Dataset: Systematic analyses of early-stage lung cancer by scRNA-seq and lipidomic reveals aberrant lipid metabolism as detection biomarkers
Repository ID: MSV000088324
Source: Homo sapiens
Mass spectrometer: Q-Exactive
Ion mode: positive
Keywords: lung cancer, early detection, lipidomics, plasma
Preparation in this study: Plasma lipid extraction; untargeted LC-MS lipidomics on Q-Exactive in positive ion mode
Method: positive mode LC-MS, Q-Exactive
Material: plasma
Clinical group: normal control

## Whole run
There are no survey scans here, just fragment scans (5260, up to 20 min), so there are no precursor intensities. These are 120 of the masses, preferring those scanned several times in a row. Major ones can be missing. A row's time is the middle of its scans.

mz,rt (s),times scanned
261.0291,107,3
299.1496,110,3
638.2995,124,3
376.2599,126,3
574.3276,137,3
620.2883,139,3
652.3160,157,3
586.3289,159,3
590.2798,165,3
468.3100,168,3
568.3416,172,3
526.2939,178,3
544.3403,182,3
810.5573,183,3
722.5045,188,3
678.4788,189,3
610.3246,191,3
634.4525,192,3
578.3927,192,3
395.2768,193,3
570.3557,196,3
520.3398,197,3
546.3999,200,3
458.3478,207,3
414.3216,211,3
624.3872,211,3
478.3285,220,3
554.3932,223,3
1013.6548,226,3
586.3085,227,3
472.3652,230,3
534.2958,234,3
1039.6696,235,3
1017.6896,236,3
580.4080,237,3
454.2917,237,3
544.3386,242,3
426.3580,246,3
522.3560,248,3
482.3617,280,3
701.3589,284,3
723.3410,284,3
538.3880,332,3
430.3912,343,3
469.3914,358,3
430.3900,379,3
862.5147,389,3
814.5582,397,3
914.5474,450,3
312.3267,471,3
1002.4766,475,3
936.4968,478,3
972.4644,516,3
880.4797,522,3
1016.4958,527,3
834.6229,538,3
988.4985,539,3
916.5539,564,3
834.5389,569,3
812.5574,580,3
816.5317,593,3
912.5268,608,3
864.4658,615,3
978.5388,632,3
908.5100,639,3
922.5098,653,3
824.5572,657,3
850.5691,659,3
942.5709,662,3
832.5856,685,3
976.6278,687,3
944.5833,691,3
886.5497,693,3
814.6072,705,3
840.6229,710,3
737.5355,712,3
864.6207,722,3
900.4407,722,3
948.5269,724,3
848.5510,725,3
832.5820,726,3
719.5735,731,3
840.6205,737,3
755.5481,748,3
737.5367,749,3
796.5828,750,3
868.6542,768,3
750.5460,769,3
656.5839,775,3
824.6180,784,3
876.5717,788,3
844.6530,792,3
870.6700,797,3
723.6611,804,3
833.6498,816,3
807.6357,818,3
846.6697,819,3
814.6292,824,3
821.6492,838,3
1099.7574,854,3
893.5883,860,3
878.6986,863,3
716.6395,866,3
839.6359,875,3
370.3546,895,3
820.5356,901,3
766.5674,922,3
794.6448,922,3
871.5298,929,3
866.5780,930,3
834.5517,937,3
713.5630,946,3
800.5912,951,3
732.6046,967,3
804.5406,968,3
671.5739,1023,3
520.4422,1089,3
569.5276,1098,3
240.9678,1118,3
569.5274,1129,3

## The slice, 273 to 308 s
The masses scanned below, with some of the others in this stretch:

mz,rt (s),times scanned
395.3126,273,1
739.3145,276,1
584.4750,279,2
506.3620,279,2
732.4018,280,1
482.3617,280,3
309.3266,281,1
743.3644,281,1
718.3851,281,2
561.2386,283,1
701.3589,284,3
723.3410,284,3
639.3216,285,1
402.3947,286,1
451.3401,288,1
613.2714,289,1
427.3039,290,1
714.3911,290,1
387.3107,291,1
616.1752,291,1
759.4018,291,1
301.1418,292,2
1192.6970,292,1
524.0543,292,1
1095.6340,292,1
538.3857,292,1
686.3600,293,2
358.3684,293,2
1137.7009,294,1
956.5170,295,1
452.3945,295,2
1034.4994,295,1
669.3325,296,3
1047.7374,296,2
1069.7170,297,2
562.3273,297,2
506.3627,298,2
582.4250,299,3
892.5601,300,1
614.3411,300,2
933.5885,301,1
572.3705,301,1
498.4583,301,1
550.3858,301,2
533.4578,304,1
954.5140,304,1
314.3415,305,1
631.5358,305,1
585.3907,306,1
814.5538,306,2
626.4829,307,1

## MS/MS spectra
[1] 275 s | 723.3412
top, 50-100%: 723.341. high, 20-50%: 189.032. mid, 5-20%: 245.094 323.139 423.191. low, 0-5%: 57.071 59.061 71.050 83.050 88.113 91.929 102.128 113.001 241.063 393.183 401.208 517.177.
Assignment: Ion formula probably C35H58NaO10P2+. This ion alone may not settle the call.
Peak formulas, by exact mass: 723.341 C35H58NaO10P2+ precursor; 401.208 C18H35NaO6P+; 83.050 C5H7O+

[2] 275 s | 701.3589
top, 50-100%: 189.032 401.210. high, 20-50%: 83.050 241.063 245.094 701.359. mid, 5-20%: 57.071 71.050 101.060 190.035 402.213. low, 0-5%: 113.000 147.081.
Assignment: Ion formula probably C35H59O10P2+.
Peak formulas, by exact mass: 701.359 C35H59O10P2+ precursor; 401.210 C20H34O6P+; 245.094 C11H18O4P+; 241.063 C11H14O4P+; 189.032 C7H10O4P+; 101.060 C5H9O2+; 83.050 C5H7O+; 71.050 C4H7O+; 57.071 C4H9+

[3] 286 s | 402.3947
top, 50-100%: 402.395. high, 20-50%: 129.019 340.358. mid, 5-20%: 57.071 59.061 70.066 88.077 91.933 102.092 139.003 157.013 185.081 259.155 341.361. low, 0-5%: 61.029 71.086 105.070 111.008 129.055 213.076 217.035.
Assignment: Low-mass fragments fit 88.077 C4H10NO+, 71.086 C5H11+, 70.066 C4H8N+, 59.061 C2H7N2+, 57.071 C4H9+. Possible markers: 70.066 (proline immonium).

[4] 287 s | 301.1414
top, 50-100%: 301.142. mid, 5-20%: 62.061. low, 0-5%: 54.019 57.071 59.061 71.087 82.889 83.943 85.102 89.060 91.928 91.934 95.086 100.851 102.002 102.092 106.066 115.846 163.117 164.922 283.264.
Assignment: Low-mass fragments fit 106.066 C7H8N+, 95.086 C7H11+, 89.060 C4H9O2+, 71.087 C5H11+, 62.061 C2H8NO+, 57.071 C4H9+. Possible markers: 89.060 (polyethylene glycol unit).

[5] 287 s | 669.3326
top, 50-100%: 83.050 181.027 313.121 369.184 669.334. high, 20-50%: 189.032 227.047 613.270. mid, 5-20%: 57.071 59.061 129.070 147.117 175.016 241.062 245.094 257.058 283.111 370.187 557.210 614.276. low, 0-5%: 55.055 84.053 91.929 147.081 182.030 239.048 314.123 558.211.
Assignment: C34H55O9P2+; most likely C34H54O9P2 as [M+H]+. No structure assigned.
Peak formulas, by exact mass: 669.334 C34H55O9P2+ precursor; 613.270 C30H47O9P2+ loss of C4H8; 557.210 C26H39O9P2+ loss of C8H16; 369.184 C19H30O5P+; 313.121 C15H22O5P+; 283.111 C14H20O4P+; 257.058 C11H14O5P+; 245.094 C11H18O4P+; 241.062 C11H14O4P+; 227.047 C10H12O4P+; 189.032 C7H10O4P+; 181.027 C5H10O5P+; 175.016 C6H8O4P+; 147.117 C11H15+; 129.070 C10H9+; 83.050 C5H7O+; 57.071 C4H9+; 55.055 C4H7+
Candidates for C34H54O9P2 [M+H]+, with the chance of each: COP(=O)(OCC1(CO)COP(=O)(Oc2ccc(C(C)(C)C)cc2C(C)(C)C)OC1)Oc1ccc(C(C)(C)C)cc1C(C)(C)C (in silico) 0.19; other 0.81

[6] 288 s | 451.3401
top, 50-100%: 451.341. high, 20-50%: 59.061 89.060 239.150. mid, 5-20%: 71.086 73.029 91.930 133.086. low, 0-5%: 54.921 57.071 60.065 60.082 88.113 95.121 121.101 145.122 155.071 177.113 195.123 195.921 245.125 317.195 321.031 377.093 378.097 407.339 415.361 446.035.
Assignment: Formula candidates: C22H47N2O7+ 0.10. Low-mass fragments fit 89.060 C4H9O2+, 73.029 C3H5O2+, 71.086 C5H11+, 59.061 C2H7N2+, 57.071 C4H9+. Possible markers: 89.060 (polyethylene glycol unit).

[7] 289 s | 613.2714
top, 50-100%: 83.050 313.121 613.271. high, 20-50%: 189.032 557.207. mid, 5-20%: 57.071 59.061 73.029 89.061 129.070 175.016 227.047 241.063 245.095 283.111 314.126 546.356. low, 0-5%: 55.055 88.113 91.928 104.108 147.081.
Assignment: Low-mass fragments fit 129.070 C10H9+, 89.061 C4H9O2+, 83.050 C5H7O+, 73.029 C3H5O2+, 59.061 C2H7N2+, 57.071 C4H9+.

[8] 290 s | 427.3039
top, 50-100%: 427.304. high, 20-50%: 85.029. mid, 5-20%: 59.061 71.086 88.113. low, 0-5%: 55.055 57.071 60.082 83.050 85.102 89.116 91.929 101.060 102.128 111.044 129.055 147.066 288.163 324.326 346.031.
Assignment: C22H44NaO6+; most likely C22H44O6 as [M+Na]+. No structure assigned. Class: Glycerolipids. This ion alone may not settle the call.
Peak formulas, by exact mass: 427.304 C22H44NaO6+ precursor; 147.066 C6H11O4+; 129.055 C6H9O3+; 111.044 C6H7O2+; 101.060 C5H9O2+; 85.102 C6H13+; 85.029 C4H5O2+; 83.050 C5H7O+; 71.086 C5H11+; 57.071 C4H9+

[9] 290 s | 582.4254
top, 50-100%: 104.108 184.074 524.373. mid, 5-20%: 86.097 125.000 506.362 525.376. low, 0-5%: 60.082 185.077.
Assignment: Low-mass fragments fit 104.108 C5H14NO+, 86.097 C5H12N+. Possible markers: 104.108 (choline).

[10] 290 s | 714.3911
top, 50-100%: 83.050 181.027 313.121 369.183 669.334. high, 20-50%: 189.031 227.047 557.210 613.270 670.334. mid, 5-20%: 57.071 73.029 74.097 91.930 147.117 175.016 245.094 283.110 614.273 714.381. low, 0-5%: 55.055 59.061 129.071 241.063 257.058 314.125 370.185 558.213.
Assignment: Losses from the precursor: C2H7N to 669.334. Low-mass fragments fit 147.117 C11H15+, 83.050 C5H7O+, 74.097 C4H12N+, 73.029 C3H5O2+, 57.071 C4H9+.

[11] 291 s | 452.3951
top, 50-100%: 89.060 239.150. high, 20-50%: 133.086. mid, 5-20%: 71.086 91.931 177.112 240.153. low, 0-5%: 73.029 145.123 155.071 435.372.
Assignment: Likely CCCCCCCCCCCCCCOCCOCCOCCOCCOCCO or a close isomer (C24H50O6, [M+NH4]+). Class: Organooxygen compounds.
Peak formulas, by exact mass: 435.372 C24H51O6+ loss of NH3; 239.150 C10H23O6+; 155.071 C8H11O3+; 145.123 C8H17O2+; 73.029 C3H5O2+; 71.086 C5H11+

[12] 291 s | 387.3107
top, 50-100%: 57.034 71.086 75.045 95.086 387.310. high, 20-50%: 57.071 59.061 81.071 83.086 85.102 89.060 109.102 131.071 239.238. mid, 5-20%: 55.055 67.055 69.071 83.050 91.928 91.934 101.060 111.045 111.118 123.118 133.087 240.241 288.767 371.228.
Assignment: Formula candidates: C22H43O5+ 0.82. Top candidate: [M+H]+ of C22H42O5. If C22H43O5+: peaks explained: 239.238 C16H31O+, 131.071 C6H11O3+, 123.118 C9H15+, 111.118 C8H15+, 111.045 C6H7O2+, 109.102 C8H13+, 101.060 C5H9O2+, 95.086 C7H11+, 85.102 C6H13+, 83.086 C6H11+, 83.050 C5H7O+, 81.071 C6H9+, 75.045 C3H7O2+, 71.086 C5H11+, 69.071 C5H9+, 67.055 C5H7+, 57.071 C4H9+, 57.034 C3H5O+, 55.055 C4H7+.

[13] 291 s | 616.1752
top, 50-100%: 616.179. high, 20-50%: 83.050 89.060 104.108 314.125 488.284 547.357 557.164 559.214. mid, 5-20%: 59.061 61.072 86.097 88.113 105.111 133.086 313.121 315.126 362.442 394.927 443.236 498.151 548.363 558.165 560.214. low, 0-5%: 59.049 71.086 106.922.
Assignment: Low-mass fragments fit 104.108 C5H14NO+, 89.060 C4H9O2+, 88.113 C5H14N+, 86.097 C5H12N+, 71.086 C5H11+, 59.061 C2H7N2+, 59.049 C3H7O+. Possible markers: 104.108 (choline), 89.060 (polyethylene glycol unit), 86.097 (leucine or isoleucine immonium).

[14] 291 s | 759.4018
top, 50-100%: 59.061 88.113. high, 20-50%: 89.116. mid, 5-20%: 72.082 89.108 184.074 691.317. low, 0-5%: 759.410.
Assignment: Low-mass fragments fit 89.108 C4H13N2+, 88.113 C5H14N+, 72.082 C4H10N+, 59.061 C2H7N2+.

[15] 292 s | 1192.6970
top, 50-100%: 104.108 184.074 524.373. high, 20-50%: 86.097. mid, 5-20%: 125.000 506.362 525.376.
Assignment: Low-mass fragments fit 104.108 C5H14NO+, 86.097 C5H12N+. Possible markers: 104.108 (choline).

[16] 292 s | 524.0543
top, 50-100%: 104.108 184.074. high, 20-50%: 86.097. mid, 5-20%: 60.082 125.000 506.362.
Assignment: Low-mass fragments fit 104.108 C5H14NO+, 86.097 C5H12N+, 60.082 C3H10N+. Possible markers: 104.108 (choline).

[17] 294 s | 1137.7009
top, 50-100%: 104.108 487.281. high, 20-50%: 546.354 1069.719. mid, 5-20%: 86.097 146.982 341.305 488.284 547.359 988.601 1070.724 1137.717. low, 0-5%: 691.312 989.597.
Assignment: Low-mass fragments fit 104.108 C5H14NO+, 86.097 C5H12N+. Possible markers: 104.108 (choline).

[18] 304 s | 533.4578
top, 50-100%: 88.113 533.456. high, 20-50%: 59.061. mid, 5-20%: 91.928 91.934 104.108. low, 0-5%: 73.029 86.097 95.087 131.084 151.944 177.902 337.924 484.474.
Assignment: Ion formula probably C32H62NaO4+. This ion alone may not settle the call. Much of the strong signal is not assigned to this ion.

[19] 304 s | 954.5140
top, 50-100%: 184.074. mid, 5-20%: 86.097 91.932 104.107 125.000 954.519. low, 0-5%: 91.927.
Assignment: Low-mass fragments fit 104.107 C5H14NO+, 86.097 C5H12N+.

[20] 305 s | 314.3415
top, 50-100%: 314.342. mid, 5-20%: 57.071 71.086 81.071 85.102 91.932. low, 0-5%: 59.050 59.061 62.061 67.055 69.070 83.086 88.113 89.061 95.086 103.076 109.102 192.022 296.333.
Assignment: Ion formula probably C20H44NO+.
Peak formulas, by exact mass: 314.342 C20H44NO+ precursor; 296.333 C20H42N+ loss of H2O; 109.102 C8H13+; 95.086 C7H11+; 88.113 C5H14N+; 85.102 C6H13+; 83.086 C6H11+; 81.071 C6H9+; 71.086 C5H11+; 69.070 C5H9+; 67.055 C5H7+; 62.061 C2H8NO+; 59.050 C3H7O+; 57.071 C4H9+

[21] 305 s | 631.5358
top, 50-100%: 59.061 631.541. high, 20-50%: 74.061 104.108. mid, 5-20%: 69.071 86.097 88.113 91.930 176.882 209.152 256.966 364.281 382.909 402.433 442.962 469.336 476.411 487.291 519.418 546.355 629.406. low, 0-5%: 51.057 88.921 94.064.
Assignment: Low-mass fragments fit 104.108 C5H14NO+, 88.113 C5H14N+, 86.097 C5H12N+, 74.061 C3H8NO+, 69.071 C5H9+, 59.061 C2H7N2+. Possible markers: 104.108 (choline).

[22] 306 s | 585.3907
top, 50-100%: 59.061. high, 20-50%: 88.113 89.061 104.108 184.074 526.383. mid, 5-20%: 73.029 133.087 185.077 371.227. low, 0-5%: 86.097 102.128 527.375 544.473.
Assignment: Low-mass fragments fit 104.108 C5H14NO+, 89.061 C4H9O2+, 88.113 C5H14N+, 73.029 C3H5O2+, 59.061 C2H7N2+. Possible markers: 104.108 (choline), 89.061 (polyethylene glycol unit).

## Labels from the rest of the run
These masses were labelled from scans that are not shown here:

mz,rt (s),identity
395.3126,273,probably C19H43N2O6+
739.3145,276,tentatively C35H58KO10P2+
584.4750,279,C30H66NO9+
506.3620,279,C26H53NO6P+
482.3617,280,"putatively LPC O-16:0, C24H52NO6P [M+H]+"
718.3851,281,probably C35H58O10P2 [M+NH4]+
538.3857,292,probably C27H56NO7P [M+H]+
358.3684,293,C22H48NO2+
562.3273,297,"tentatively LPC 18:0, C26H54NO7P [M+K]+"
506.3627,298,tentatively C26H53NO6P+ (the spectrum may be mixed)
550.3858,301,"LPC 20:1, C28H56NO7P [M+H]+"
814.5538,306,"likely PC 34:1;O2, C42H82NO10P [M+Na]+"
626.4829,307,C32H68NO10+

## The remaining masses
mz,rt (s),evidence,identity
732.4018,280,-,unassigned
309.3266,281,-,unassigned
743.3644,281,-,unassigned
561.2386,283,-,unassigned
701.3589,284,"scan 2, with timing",probably [M+H]+ of the molecule that gives 718.3851 (C35H58O10P2)
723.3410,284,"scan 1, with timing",probably [M+Na]+ of the molecule that gives 718.3851 (C35H58O10P2)
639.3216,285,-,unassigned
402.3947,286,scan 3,unassigned
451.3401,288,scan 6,unassigned
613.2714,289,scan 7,unassigned
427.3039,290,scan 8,probably C22H44O6 [M+Na]+
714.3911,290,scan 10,unassigned
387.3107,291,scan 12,unassigned
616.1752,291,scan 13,unassigned
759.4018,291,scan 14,unassigned
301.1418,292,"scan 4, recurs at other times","unassigned (perhaps background, or a peak's tail)"
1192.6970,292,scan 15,unassigned
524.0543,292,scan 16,unassigned
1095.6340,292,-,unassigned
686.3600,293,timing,probably [M+NH4]+ of the molecule that gives 669.3325 (C34H54O9P2)
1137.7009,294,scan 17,unassigned
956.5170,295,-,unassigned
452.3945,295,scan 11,"likely CCCCCCCCCCCCCCOCCOCCOCCOCCOCCO or an isomer, C24H50O6 [M+NH4]+, usually a lab contaminant"
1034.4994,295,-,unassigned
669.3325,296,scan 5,probably C34H54O9P2 [M+H]+
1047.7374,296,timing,probably [2M+H]+ of the molecule that gives 562.3273 (tentatively LPC 18:0)
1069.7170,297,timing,probably [2M+Na]+ of the molecule that gives 562.3273 (tentatively LPC 18:0)
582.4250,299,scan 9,unassigned
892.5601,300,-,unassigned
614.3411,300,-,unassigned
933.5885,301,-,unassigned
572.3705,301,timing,probably [M+Na]+ of the molecule that gives 550.3858 (LPC 20:1)
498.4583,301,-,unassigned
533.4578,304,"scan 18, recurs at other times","tentatively C32H62NaO4+ (the spectrum may be mixed) (perhaps background, or a peak's tail)"
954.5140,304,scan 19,unassigned
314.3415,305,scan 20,tentatively C20H44NO+
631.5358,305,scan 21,unassigned
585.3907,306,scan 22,unassigned

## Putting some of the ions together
- At 281 s, 3 masses probably come from one molecule, C35H58O10P2: 718.3851 [M+NH4]+, 701.3589 [M+H]+ and 723.3410 [M+Na]+.
- At 296 s, 2 masses probably come from one molecule, C34H54O9P2: 669.3325 [M+H]+ and 686.3600 [M+NH4]+.
- At 297 s, 3 masses probably come from one molecule, tentatively LPC 18:0 (C26H54NO7P): 562.3273 [M+K]+, 1047.7374 [2M+H]+ and 1069.7170 [2M+Na]+.
- At 301 s, 2 masses probably come from one molecule, LPC 20:1 (C28H56NO7P): 550.3858 [M+H]+ and 572.3705 [M+Na]+.